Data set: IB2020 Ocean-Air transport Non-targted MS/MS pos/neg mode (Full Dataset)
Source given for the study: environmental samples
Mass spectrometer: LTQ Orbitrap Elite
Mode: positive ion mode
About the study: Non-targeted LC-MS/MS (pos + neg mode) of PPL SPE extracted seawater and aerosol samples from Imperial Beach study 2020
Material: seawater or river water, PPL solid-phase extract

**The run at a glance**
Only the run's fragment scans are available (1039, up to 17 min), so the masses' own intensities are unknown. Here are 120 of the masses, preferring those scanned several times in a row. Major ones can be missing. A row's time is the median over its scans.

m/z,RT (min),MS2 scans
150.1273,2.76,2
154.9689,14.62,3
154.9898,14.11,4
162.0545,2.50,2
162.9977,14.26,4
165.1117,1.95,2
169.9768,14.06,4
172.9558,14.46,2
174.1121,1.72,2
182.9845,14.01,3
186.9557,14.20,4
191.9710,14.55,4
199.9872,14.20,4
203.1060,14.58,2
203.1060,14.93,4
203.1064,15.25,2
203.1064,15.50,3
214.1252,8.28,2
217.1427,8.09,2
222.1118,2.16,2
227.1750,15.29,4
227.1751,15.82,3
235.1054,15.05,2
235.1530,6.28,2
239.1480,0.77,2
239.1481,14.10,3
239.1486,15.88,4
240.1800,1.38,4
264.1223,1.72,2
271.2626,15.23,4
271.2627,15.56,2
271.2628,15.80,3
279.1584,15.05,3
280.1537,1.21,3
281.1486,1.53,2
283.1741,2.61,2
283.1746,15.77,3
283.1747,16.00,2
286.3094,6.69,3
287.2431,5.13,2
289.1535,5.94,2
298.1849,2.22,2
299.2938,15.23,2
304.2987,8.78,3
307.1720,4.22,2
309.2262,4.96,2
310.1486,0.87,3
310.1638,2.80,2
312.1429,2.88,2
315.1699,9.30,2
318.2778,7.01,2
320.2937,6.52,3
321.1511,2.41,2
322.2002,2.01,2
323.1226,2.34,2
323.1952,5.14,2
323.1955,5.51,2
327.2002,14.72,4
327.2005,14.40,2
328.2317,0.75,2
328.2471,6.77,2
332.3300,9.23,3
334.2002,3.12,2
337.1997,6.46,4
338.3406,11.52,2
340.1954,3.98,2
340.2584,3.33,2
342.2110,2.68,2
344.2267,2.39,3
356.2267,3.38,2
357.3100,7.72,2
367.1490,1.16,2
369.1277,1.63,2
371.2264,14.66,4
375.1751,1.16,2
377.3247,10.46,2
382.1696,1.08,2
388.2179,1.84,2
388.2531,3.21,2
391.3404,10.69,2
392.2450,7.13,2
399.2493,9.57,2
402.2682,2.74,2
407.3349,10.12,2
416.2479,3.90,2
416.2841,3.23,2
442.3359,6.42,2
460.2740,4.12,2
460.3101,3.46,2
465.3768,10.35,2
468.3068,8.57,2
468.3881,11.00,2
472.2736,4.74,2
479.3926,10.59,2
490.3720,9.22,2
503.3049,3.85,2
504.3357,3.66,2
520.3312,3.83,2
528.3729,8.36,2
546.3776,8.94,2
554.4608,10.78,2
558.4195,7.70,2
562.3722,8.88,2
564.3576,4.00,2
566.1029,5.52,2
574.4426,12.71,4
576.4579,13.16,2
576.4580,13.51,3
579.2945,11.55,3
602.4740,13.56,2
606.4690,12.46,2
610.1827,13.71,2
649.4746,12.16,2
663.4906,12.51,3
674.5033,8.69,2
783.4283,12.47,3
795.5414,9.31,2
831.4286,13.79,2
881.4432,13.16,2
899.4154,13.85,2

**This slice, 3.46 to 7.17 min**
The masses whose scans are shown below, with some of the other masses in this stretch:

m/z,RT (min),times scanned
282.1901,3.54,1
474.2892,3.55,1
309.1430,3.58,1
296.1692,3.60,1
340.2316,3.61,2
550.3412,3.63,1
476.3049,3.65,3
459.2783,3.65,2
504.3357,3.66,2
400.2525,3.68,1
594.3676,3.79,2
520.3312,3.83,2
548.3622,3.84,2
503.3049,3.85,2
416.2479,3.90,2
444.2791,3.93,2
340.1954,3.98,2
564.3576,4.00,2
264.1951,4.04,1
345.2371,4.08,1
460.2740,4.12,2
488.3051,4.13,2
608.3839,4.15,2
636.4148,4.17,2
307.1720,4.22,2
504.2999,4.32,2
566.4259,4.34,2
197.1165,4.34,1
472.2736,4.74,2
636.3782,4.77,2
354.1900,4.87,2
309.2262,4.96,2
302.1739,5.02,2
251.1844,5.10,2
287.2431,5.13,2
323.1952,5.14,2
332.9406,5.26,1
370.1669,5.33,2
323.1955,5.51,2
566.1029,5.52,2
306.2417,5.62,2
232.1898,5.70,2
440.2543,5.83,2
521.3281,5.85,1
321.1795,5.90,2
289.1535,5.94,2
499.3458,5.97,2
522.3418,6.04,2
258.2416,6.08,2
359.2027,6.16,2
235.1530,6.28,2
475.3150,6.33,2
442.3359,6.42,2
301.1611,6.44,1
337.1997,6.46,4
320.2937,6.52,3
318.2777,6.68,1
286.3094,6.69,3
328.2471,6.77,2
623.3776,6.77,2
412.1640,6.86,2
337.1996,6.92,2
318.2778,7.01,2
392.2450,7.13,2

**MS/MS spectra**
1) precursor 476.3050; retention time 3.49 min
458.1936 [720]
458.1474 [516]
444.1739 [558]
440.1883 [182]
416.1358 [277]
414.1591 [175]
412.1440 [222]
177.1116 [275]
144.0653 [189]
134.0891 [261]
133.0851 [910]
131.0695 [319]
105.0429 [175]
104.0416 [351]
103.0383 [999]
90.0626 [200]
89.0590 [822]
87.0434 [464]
Peaks explained: 177.1116 C8H17O4+, 133.0851 C6H13O3+, 131.0695 C6H11O3+, 103.0383 C4H7O3+, 89.0590 C4H9O2+, 87.0434 C4H7O2+. Likely decaethylene glycol, OCCOCCOCCOCCOCCOCCOCCOCCOCCOCCO (C20H42O11, [M+NH4]+).

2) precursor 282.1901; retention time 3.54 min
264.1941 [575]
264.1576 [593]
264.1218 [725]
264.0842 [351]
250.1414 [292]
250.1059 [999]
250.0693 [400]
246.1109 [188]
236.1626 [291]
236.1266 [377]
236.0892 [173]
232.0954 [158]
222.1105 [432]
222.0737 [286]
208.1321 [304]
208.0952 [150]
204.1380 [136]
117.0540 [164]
Ion formula probably C12H28NO6+. This scan alone may not settle the call.

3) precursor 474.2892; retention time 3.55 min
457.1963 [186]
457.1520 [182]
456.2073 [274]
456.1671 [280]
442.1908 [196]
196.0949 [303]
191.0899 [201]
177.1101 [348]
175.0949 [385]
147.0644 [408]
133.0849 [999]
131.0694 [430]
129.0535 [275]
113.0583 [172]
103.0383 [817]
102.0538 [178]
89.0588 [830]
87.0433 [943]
Peaks explained: 147.0644 C6H11O4+, 133.0849 C6H13O3+, 131.0694 C6H11O3+, 103.0383 C4H7O3+, 89.0588 C4H9O2+, 87.0433 C4H7O2+. Ion formula probably C20H44NO11+.
Structure candidates, most likely first: 14% NOCCOCCOCCOCCOCCOCCOCCOCCOCCOCCO as [M+H]+; 4% COC(=O)CCOCCOCCOCCOCCOCCOCCOCCOCCO as [M+NH4]+; 82% none of these

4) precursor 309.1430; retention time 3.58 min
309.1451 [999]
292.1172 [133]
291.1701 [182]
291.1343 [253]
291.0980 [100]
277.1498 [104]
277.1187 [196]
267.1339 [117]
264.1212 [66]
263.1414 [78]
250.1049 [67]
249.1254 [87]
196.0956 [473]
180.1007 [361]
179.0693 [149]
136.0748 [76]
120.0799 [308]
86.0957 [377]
Candidate ion formulas, none certain: C15H21N2O5+, score 0.88. If right, neutral C15H20N2O5, [M+H]+. Under C15H21N2O5+: fragment formulas: 196.0956 C10H14NO3+, 180.1007 C10H14NO2+, 179.0693 C10H11O3+, 136.0748 C8H10NO+, 120.0799 C8H10N+, 86.0957 C5H12N+. Precursor loses CH3NO to 264.1212, C5H7NO3 to 180.1007.

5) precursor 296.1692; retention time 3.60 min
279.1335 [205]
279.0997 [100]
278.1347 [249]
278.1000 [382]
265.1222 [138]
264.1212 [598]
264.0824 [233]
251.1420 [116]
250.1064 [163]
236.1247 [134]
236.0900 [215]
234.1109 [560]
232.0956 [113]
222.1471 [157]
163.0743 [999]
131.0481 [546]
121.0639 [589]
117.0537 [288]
By mass alone: 117.0537 C5H9O3+.

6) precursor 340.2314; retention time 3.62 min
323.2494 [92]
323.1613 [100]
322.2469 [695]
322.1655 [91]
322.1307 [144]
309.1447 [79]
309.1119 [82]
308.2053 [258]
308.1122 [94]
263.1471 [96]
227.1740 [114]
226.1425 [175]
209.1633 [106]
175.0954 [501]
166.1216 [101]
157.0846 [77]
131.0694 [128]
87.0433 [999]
Ion formula probably C15H34NO7+. This scan alone may not settle the call.

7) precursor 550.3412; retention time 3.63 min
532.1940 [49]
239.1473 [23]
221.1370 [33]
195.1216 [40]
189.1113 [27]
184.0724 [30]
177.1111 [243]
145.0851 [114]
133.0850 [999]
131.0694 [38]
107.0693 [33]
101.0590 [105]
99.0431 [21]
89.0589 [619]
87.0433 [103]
Assigned ions: 177.1111 C8H17O4+, 145.0851 C7H13O3+, 133.0850 C6H13O3+, 89.0589 C4H9O2+. Tentatively OCCOCCOCCOCC(COCCOCCO)(COCCOCCO)COCCOCCO or a related isomer (C23H48O13, [M+NH4]+).

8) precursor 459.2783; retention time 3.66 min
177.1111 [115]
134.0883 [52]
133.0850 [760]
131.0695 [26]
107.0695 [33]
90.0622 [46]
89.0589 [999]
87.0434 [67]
Comes out with scan 1, and together they fit one molecule, C20H42O11, as [M+NH4]+ there and [M+H]+ here. Assigned product ions: 177.1111 C8H17O4+, 133.0850 C6H13O3+, 89.0589 C4H9O2+, 87.0434 C4H7O2+. Likely decaethylene glycol, OCCOCCOCCOCCOCCOCCOCCOCCOCCOCCO (C20H42O11, [M+H]+). Likely class: Organooxygen compounds.
Structure candidates for C20H42O11 [M+H]+, most likely first: 72% decaethylene glycol, OCCOCCOCCOCCOCCOCCOCCOCCOCCOCCO; 28% none of these

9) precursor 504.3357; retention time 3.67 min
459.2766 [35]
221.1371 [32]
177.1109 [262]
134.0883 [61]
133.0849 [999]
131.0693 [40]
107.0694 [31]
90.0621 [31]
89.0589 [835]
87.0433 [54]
Assigned ions: 177.1109 C8H17O4+, 133.0849 C6H13O3+, 89.0589 C4H9O2+, 87.0433 C4H7O2+. [M+NH4]+ of C22H46O11; best candidate, uncertain: CCOCCOCCOCCOCCOCCOCCOCCOCCOCCOCCO. Likely class: Organooxygen compounds.
Structure candidates for C22H46O11 [M+NH4]+, most likely first: 64% CCOCCOCCOCCOCCOCCOCCOCCOCCOCCOCCO; 3% OCCOCCOCCOCCOCCCCOCCOCCOCCOCCOCCO; 33% none of these

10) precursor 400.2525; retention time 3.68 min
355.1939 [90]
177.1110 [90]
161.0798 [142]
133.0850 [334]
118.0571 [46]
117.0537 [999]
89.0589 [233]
Assigned ions: 133.0850 C6H13O3+, 117.0537 C5H9O3+. Likely formula C17H34O9 ([M+NH4]+, ion C17H38NO9+). Likely class: Carboxylic acids and derivatives.
Structure candidates for C17H34O9 [M+NH4]+, most likely first: 50% CCOCCOCCOCCOCCOCCOCCOCC(=O)OC; 14% CCOC(=O)CCOCCOCCOCCOCCOCCOCCO; 36% none of these

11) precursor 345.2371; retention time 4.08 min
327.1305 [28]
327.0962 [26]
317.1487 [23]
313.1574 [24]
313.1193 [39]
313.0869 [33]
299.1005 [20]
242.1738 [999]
Candidate ion formulas, none certain: C17H33N2O5+, score 0.33.

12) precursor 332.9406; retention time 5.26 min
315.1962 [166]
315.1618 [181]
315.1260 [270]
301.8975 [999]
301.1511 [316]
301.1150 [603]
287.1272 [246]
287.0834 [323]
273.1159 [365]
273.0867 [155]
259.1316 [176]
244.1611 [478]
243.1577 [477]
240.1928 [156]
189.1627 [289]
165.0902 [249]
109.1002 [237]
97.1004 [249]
Precursor loses CH5N to 301.8975. By mass alone: 109.1002 C8H13+, 97.1004 C7H13+.

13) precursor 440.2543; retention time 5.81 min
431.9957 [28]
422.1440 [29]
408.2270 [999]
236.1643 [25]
Candidate ion formulas, none certain: C23H39NO5P+, score 0.49. Precursor loses CH4O to 408.2270.

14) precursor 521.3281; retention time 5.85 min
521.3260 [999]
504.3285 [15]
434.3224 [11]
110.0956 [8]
The ion is C24H50NaO10+. This ion alone may not settle the call.

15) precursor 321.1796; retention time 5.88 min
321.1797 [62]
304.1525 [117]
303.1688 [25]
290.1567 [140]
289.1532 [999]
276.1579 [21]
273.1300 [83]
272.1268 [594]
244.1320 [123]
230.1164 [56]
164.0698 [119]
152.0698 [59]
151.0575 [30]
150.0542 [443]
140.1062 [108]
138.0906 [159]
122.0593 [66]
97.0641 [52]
Peaks explained: 289.1532 C16H21N2O3+, 272.1268 C16H18NO3+, 150.0542 C8H8NO2+. Likely formula C17H24N2O4 ([M+H]+, ion C17H25N2O4+).

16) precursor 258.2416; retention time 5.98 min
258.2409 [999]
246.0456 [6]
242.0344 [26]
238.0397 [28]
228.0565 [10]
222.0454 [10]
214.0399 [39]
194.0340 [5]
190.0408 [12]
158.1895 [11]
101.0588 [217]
Assigned ions: 158.1895 C10H24N+, 101.0588 C5H9O2+. Ion formula probably C15H32NO2+.

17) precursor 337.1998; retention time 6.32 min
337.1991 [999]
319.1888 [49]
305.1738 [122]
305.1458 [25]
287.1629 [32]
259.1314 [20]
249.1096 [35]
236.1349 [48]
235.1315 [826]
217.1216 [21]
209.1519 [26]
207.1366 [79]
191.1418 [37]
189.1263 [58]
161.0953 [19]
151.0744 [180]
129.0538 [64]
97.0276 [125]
Assigned ions: 235.1315 C14H19O3+, 207.1366 C13H19O2+, 151.0744 C9H11O2+, 97.0276 C5H5O2+. Likely formula C19H28O5 ([M+H]+, ion C19H29O5+).

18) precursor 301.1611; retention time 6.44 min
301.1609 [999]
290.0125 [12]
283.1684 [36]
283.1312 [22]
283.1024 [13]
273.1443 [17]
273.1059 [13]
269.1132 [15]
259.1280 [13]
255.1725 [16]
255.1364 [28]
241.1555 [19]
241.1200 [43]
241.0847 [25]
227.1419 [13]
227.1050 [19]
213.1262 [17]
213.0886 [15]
Reads as calcium adduct ion (CaC13H29N2OS+).

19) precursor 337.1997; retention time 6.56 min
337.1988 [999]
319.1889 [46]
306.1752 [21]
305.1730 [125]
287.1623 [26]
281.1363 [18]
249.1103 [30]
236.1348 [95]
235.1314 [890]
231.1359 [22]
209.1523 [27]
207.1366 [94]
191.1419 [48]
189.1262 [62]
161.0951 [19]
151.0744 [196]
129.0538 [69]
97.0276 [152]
Fragments: 305.1730 C18H25O4+, 235.1314 C14H19O3+, 151.0744 C9H11O2+, 97.0276 C5H5O2+. The ion is C19H29O5+.

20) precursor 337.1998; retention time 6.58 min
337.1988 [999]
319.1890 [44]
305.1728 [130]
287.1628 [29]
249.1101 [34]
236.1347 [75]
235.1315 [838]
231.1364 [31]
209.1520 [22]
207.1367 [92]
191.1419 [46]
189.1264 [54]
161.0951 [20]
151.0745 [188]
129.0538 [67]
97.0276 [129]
Fragment formulas: 305.1728 C18H25O4+, 235.1315 C14H19O3+, 207.1367 C13H19O2+, 151.0745 C9H11O2+, 129.0538 C6H9O3+, 97.0276 C5H5O2+. The ion is C19H29O5+.

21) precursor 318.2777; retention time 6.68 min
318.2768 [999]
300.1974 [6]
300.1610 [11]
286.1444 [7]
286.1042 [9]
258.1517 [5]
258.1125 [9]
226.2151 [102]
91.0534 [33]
Likely formula C21H36NO ([M]+, ion C21H36NO+). This scan alone may not settle the call.
Structure candidates for C21H36NO [M]+, most likely first: 19% CC(=O)CCCCCCCCCC[N+](C)(C)Cc1ccccc1 (in silico); 81% none of these

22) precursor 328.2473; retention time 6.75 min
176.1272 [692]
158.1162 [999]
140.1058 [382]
Assigned product ions: 176.1272 C8H18NO3+, 158.1162 C8H16NO2+. The ion is C18H34NO4+.

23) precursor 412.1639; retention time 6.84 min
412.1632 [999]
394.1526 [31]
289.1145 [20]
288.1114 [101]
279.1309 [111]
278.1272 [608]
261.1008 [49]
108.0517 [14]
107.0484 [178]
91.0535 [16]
Assigned ions: 278.1272 C17H16N3O+, 107.0484 C7H7O+. [M+H]+ of Coelenteramide (C25H21N3O3); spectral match. c1(O)ccc(CC(O)=Nc2ncc(-c3ccc(O)cc3)nc2Cc2ccccc2)cc1. Belongs to Benzenoids > Benzene and substituted derivatives.

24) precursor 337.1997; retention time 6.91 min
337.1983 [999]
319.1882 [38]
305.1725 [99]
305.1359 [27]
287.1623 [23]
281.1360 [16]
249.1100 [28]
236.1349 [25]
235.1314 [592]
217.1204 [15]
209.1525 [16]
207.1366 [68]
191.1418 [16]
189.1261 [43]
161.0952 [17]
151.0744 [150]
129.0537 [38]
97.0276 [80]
Fragments: 235.1314 C14H19O3+, 151.0744 C9H11O2+. The ion is C19H29O5+.

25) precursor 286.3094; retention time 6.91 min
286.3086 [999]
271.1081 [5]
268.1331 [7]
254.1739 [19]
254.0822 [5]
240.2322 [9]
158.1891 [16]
Ion formula probably C18H40NO+.

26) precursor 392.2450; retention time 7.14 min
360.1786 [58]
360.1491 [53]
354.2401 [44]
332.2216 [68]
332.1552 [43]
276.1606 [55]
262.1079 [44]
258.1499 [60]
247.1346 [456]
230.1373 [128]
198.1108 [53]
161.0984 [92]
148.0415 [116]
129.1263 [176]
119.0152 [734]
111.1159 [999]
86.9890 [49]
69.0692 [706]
Fragments: 247.1346 C12H23O3S+, 119.0152 C4H7O2S+, 111.1159 C8H15+, 69.0692 C5H9+. Ion formula probably C19H38NO5S+.

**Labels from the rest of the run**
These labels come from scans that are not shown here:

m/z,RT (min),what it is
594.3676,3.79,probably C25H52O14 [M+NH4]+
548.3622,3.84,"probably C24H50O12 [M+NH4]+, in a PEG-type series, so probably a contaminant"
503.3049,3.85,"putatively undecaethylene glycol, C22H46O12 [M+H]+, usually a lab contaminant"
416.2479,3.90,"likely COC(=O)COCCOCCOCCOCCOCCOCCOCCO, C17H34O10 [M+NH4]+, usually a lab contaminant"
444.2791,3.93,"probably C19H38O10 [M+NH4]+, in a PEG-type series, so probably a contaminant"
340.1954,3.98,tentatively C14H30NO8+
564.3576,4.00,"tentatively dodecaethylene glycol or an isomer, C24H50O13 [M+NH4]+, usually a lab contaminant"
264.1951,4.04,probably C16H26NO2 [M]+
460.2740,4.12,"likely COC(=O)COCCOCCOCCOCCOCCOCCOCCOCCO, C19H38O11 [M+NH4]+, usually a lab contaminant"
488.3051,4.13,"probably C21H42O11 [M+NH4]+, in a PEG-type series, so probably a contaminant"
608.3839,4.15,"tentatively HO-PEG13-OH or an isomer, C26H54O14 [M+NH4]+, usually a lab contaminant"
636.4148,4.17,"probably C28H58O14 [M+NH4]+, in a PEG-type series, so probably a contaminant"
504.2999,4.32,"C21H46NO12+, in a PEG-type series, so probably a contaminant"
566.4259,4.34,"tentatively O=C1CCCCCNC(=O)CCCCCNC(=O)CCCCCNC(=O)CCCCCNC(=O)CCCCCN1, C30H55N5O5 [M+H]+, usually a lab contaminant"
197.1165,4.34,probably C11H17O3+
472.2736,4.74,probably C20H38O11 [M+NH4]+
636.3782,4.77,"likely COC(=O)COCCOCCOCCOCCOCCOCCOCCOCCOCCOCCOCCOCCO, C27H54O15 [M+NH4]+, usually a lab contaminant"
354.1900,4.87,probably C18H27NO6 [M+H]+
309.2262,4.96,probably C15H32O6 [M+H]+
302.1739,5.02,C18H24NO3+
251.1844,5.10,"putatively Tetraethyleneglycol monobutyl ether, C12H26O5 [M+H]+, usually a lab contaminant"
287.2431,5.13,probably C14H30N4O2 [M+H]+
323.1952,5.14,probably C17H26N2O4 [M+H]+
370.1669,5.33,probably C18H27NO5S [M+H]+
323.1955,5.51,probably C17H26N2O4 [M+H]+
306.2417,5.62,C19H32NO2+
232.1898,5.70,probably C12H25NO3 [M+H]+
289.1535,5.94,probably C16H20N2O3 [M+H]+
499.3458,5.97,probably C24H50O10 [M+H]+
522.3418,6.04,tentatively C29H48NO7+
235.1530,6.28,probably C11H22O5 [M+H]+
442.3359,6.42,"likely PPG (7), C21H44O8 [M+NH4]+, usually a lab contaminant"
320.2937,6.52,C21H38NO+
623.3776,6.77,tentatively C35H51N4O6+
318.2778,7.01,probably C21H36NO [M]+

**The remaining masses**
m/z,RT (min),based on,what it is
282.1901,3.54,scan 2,tentatively C12H28NO6+
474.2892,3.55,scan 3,"tentatively C20H44NO11+, in a PEG-type series, so probably a contaminant"
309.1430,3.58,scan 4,unknown
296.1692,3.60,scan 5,unknown
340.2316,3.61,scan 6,tentatively C15H34NO7+
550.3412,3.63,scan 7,"tentatively OCCOCCOCCOCC(COCCOCCO)(COCCOCCO)COCCOCCO or an isomer, C23H48O13 [M+NH4]+, usually a lab contaminant"
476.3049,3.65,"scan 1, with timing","probably [M+NH4]+ of the molecule that gives 459.2783 (likely decaethylene glycol), usually a lab contaminant"
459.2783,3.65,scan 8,"likely decaethylene glycol, C20H42O11 [M+H]+, usually a lab contaminant"
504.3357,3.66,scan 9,"tentatively CCOCCOCCOCCOCCOCCOCCOCCOCCOCCOCCO, C22H46O11 [M+NH4]+, usually a lab contaminant"
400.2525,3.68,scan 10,"probably C17H34O9 [M+NH4]+, in a PEG-type series, so probably a contaminant"
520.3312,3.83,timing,"probably [M+NH4]+ of the molecule that gives 503.3049 (putatively undecaethylene glycol), usually a lab contaminant"
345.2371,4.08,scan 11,unknown
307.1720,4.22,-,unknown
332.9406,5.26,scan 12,unknown
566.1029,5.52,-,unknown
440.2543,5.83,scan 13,unknown
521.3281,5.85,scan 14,probably C24H50NaO10+
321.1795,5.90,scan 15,probably C17H24N2O4 [M+H]+
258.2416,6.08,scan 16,tentatively C15H32NO2+
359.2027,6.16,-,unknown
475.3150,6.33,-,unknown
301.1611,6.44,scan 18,probably a calcium adduct ion
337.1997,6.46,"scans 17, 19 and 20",probably C19H28O5 [M+H]+
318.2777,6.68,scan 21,probably C21H36NO [M]+
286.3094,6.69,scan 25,tentatively C18H40NO+
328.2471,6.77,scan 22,C18H34NO4+
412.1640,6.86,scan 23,"putatively Coelenteramide, C25H21N3O3 [M+H]+"
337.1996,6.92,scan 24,C19H29O5+
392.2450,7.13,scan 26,tentatively C19H38NO5S+

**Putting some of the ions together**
- At 3.65 min, 2 masses probably come from one molecule, likely decaethylene glycol (C20H42O11), usually a lab contaminant: 459.2783 [M+H]+ and 476.3049 [M+NH4]+.
- At 3.85 min, 2 masses probably come from one molecule, putatively undecaethylene glycol (C22H46O12), usually a lab contaminant: 503.3049 [M+H]+ and 520.3312 [M+NH4]+.